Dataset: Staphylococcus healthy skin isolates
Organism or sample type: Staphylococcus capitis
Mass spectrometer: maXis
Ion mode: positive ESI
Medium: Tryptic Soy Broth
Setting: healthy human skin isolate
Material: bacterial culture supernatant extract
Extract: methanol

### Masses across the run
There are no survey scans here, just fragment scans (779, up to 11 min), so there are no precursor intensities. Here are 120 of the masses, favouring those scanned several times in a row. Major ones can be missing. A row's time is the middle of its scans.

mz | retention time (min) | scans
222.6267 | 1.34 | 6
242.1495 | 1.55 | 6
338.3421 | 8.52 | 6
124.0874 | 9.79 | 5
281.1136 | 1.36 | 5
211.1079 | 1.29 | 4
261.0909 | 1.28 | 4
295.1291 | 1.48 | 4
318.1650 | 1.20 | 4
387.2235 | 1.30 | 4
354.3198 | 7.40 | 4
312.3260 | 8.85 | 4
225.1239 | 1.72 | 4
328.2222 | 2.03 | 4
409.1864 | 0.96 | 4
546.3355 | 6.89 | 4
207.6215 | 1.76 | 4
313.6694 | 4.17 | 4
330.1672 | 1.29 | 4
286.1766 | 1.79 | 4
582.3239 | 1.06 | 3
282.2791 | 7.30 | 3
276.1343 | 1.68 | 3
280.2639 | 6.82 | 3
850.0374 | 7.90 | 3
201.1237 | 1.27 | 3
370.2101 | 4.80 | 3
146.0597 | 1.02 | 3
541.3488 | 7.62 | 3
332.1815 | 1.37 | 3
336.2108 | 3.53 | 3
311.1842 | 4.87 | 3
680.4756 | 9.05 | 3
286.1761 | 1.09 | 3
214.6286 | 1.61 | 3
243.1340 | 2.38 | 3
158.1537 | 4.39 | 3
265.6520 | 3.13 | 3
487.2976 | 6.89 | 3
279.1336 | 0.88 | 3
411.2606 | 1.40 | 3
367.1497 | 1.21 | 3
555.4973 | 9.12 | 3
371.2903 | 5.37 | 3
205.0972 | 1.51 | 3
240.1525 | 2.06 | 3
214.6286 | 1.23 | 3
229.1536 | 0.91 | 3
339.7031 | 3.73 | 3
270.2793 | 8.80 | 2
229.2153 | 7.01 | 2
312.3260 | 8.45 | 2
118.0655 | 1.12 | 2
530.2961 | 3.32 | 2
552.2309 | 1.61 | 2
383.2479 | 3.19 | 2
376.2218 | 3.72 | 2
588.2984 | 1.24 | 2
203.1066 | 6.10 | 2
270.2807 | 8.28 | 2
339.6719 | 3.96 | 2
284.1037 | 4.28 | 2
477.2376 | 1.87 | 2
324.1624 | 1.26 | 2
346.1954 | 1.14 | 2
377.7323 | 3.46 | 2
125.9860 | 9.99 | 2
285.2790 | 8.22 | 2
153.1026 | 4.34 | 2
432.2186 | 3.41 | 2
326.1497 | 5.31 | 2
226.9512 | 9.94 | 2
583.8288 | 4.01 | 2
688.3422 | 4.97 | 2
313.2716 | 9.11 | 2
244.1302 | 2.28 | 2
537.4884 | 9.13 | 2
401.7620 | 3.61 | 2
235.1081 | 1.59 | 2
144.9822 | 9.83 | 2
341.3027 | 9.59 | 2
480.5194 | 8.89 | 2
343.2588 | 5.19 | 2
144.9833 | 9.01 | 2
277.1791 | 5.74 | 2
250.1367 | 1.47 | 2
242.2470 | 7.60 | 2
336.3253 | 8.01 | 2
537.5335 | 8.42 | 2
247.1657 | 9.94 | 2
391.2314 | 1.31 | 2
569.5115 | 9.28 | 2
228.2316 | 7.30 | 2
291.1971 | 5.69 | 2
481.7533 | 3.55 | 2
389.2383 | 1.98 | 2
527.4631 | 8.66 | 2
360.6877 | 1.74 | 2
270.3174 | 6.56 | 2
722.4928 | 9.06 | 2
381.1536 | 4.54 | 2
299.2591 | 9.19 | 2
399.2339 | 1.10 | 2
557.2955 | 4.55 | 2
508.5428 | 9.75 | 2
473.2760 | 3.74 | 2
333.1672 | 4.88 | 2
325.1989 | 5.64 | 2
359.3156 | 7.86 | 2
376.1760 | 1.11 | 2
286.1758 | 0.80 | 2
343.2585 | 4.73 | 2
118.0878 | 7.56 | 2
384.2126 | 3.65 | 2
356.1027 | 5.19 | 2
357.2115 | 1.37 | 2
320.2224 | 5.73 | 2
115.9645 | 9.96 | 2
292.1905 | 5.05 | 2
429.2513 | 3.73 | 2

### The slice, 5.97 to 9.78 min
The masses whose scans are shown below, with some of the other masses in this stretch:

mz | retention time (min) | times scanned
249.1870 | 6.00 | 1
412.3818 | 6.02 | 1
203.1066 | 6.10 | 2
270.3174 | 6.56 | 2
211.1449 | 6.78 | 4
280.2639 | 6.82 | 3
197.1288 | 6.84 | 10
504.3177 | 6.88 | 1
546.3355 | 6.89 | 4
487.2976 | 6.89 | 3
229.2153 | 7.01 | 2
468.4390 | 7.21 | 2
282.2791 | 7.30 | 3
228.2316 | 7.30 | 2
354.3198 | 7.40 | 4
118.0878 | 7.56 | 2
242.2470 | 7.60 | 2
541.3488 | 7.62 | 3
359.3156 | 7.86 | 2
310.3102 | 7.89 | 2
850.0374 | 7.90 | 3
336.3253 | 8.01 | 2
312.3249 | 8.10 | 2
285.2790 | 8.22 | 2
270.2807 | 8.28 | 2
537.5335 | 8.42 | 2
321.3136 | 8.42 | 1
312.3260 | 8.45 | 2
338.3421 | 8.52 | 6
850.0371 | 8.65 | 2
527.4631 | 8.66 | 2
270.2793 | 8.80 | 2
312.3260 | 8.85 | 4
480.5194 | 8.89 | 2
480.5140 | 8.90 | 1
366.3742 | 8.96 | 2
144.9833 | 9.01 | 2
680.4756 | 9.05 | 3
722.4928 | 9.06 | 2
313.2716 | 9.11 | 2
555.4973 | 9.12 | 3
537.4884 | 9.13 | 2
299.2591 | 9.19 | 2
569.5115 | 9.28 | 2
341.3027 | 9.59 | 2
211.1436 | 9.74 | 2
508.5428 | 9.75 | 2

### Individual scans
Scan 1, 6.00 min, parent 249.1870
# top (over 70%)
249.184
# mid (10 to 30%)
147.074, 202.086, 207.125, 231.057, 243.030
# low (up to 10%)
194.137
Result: Best ion formula, uncertain: C16H25O2+. This scan alone may not settle the call.

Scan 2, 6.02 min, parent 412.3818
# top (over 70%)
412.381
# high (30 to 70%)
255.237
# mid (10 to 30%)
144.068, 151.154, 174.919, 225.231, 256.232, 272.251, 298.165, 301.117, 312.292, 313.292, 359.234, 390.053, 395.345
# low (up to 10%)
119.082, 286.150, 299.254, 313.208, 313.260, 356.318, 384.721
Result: Best ion formula, uncertain: C25H50NO3+. This scan alone may not settle the call. Much of the strong signal is not assigned to this ion.

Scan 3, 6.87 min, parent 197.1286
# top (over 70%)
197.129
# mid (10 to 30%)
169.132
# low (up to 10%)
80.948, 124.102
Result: Best ion formula, uncertain: C10H17N2O2+. This scan alone may not settle the call.
Structure candidates, most likely first:
4% 3-butan-2-yl-6-(1-hydroxyethyl)piperazine-2,5-dione, CCC(C)C1NC(=O)C(C(C)O)NC1=O as [M+H-H2O]+ (in silico)
4% CC(C)C12CCC(C)(NC1=O)C(=O)N2 as [M+H]+
3% CC(C)CC1NC(=O)C(C(C)O)NC1=O as [M+H-H2O]+
3% 6-(2-methylpropyl)-4,7-diazaspiro[2.5]octane-5,8-dione, CC(C)CC1NC(=O)C2(CC2)NC1=O as [M+H]+
86% not listed
Peak formulas, by exact mass:
197.129: C10H17N2O2+ precursor
169.132: C9H17N2O+ (CO lost)

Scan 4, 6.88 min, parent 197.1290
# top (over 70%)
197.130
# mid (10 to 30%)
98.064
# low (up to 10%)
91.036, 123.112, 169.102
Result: Best ion formula, uncertain: C10H17N2O2+. This scan alone may not settle the call.

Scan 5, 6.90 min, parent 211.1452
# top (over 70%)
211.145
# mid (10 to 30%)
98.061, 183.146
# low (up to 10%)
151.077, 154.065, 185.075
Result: Best ion formula, uncertain: C11H19N2O2+.

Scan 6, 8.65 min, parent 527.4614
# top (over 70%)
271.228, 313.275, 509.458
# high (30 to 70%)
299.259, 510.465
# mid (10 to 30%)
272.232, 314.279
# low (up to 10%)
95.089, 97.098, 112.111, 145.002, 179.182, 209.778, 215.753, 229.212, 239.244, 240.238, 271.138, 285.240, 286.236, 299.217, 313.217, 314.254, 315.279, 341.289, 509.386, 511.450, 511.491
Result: Best ion formula, uncertain: C32H63O5+.
Peak formulas, by exact mass:
509.458: C32H61O4+ (H2O lost)
313.275: C19H37O3+
299.259: C18H35O3+
285.240: C17H33O3+
271.228: C16H31O3+

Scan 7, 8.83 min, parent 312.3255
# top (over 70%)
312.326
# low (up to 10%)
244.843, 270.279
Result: Best ion formula, uncertain: C20H42NO+. This scan alone may not settle the call.
Structure candidates for C20H41NO [M+H]+, most likely first:
6% N-propan-2-ylheptadecanamide, CCCCCCCCCCCCCCCCC(=O)NC(C)C
4% N-propylheptadecanamide, CCCCCCCCCCCCCCCCC(=O)NCCC
90% not listed
Peak formulas, by exact mass:
312.326: C20H42NO+ precursor
270.279: C17H36NO+ (C3H6 lost)

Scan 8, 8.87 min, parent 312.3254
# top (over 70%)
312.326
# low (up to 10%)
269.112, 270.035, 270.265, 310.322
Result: Best ion formula, uncertain: C20H42NO+. This scan alone may not settle the call.

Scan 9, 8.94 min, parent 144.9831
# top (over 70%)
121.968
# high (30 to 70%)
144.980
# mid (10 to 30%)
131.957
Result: Best ion formula, uncertain: C5H2N2NaS+. This scan alone may not settle the call. Much of the strong signal is not assigned to this ion.

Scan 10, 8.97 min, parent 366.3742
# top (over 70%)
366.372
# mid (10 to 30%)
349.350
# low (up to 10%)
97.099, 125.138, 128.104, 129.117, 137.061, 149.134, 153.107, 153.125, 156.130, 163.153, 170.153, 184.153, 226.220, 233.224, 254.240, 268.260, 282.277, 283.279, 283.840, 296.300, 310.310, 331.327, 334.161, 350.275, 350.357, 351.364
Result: Best ion formula, uncertain: C24H48NO+. This scan alone may not settle the call.

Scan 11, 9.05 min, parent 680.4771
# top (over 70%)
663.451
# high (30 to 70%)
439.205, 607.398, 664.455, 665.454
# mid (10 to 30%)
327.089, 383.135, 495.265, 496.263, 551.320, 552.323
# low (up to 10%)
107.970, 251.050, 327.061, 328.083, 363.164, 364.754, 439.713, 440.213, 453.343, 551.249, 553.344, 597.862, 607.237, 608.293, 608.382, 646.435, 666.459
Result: Best ion formula, uncertain: C42H67NO4P+. This scan alone may not settle the call.
Peak formulas, by exact mass:
664.455: C41H63NO4P+ (CH4 lost)
663.451: C42H64O4P+ (NH3 lost)
608.382: C37H55NO4P+ (C5H12 lost)
553.344: C34H50O4P+ (C8H17N lost)
552.323: C33H47NO4P+ (C9H20 lost)
496.263: C29H39NO4P+ (C13H28 lost)
495.265: C30H40O4P+ (C12H27N lost)
439.205: C26H32O4P+

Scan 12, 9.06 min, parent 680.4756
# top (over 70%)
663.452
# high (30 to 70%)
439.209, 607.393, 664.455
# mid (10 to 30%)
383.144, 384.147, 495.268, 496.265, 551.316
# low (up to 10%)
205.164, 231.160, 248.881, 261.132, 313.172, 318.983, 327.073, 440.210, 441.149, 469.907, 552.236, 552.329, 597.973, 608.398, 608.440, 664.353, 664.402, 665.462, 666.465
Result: Best ion formula, uncertain: C42H67NO4P+.
Peak formulas, by exact mass:
664.455: C41H63NO4P+ (CH4 lost)
663.452: C42H64O4P+ (NH3 lost)
607.393: C38H56O4P+ (C4H11N lost)
552.329: C33H47NO4P+ (C9H20 lost)
496.265: C29H39NO4P+ (C13H28 lost)
495.268: C30H40O4P+ (C12H27N lost)
383.144: C22H24O4P+

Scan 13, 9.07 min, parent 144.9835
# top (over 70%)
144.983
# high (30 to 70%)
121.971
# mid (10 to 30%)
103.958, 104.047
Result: Best ion formula, uncertain: C5H2N2NaS+.

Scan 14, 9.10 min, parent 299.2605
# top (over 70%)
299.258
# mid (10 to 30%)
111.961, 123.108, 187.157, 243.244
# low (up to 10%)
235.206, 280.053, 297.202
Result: Best ion formula, uncertain: C18H35O3+. This scan alone may not settle the call.

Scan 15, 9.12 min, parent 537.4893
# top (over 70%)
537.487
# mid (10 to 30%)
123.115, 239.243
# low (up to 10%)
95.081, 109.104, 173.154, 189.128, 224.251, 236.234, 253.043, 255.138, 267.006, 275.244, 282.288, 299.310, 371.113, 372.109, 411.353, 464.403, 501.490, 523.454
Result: Best ion formula, uncertain: C34H65O4+. This ion alone may not settle the call.

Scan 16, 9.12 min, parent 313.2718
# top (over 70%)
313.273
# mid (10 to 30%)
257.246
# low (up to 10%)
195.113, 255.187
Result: Best ion formula, uncertain: C19H37O3+. This scan alone may not settle the call.

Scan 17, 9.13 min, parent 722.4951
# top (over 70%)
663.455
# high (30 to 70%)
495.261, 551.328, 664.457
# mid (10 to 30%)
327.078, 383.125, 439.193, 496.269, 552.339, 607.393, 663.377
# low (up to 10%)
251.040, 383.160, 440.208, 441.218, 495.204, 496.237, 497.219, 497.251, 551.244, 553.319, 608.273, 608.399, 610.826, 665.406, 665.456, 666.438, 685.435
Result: Candidate ion formulas, none certain: C37H73NO10P+ 0.21. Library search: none.

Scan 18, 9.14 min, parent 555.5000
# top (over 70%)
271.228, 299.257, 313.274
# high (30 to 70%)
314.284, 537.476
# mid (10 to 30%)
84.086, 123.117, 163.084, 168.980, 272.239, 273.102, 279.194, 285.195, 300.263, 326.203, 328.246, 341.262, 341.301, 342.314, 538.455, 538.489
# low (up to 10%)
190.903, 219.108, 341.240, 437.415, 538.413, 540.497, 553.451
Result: Best ion formula, uncertain: C34H67O5+.
Peak formulas, by exact mass:
437.415: C32H53+
341.301: C21H41O3+
313.274: C19H37O3+
299.257: C18H35O3+
279.194: C17H27O3+
271.228: C16H31O3+
123.117: C9H15+

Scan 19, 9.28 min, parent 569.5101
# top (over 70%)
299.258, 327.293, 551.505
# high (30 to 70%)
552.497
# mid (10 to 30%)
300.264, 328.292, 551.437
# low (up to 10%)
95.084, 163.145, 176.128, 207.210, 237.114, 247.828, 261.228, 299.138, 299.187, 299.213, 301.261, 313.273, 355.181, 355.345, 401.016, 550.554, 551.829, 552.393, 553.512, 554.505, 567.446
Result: Best ion formula, uncertain: C35H69O5+.
Peak formulas, by exact mass:
551.505: C35H67O4+ (H2O lost)
327.293: C20H39O3+
299.258: C18H35O3+
207.210: C15H27+
95.084: C7H11+

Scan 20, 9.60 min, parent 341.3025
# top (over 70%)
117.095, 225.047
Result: The ion is C21H41O3+. May be an in-source fragment.

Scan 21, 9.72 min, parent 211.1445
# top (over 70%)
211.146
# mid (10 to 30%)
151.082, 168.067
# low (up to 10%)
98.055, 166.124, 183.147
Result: Best ion formula, uncertain: C11H19N2O2+. This scan alone may not settle the call.

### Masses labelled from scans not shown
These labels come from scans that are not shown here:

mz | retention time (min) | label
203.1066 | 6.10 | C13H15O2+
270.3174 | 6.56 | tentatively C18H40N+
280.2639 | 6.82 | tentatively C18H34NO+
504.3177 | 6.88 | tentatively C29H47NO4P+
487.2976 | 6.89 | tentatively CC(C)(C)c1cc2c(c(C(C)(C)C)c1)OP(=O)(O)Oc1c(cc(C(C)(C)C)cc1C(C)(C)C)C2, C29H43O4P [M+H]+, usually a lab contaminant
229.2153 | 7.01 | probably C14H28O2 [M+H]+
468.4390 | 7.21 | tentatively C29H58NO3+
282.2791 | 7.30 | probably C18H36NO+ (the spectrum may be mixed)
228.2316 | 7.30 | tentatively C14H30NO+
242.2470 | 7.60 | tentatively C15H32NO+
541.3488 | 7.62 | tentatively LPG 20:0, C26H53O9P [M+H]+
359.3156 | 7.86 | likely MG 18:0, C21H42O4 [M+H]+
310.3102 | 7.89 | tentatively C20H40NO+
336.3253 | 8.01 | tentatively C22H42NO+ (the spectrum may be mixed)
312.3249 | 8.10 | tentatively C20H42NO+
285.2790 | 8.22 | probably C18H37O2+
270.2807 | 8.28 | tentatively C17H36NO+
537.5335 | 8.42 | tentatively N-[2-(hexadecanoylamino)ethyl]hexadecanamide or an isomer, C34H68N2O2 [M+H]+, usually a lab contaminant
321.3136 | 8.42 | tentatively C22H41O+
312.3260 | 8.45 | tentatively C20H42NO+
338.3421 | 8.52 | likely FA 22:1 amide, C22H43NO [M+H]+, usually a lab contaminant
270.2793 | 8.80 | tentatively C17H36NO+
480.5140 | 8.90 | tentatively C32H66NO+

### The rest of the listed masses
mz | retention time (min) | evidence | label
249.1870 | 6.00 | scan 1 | tentatively C16H25O2+
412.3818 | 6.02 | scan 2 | tentatively C25H50NO3+ (the spectrum may be mixed)
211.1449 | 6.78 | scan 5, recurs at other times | tentatively C11H19N2O2+ (perhaps background, or a peak's tail)
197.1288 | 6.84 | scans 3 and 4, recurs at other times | tentatively C10H17N2O2+ (perhaps background, or a peak's tail)
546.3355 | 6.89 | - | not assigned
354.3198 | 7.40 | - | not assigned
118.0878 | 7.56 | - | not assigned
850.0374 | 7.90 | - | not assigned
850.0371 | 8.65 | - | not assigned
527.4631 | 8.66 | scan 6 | tentatively C32H63O5+
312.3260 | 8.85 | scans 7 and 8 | tentatively C20H42NO+
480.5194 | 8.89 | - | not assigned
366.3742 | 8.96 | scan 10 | tentatively C24H48NO+
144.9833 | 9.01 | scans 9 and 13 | tentatively C5H2N2NaS+ (the spectrum may be mixed)
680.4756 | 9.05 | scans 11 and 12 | tentatively C42H67NO4P+
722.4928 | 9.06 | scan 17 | not assigned
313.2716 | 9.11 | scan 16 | tentatively C19H37O3+
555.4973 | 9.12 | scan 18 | tentatively C34H67O5+
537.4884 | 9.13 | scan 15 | tentatively C34H65O4+
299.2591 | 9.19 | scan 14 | tentatively C18H35O3+
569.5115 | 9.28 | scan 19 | tentatively C35H69O5+
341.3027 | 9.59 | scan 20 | probably C21H41O3+
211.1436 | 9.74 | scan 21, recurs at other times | tentatively C11H19N2O2+ (perhaps background, or a peak's tail)
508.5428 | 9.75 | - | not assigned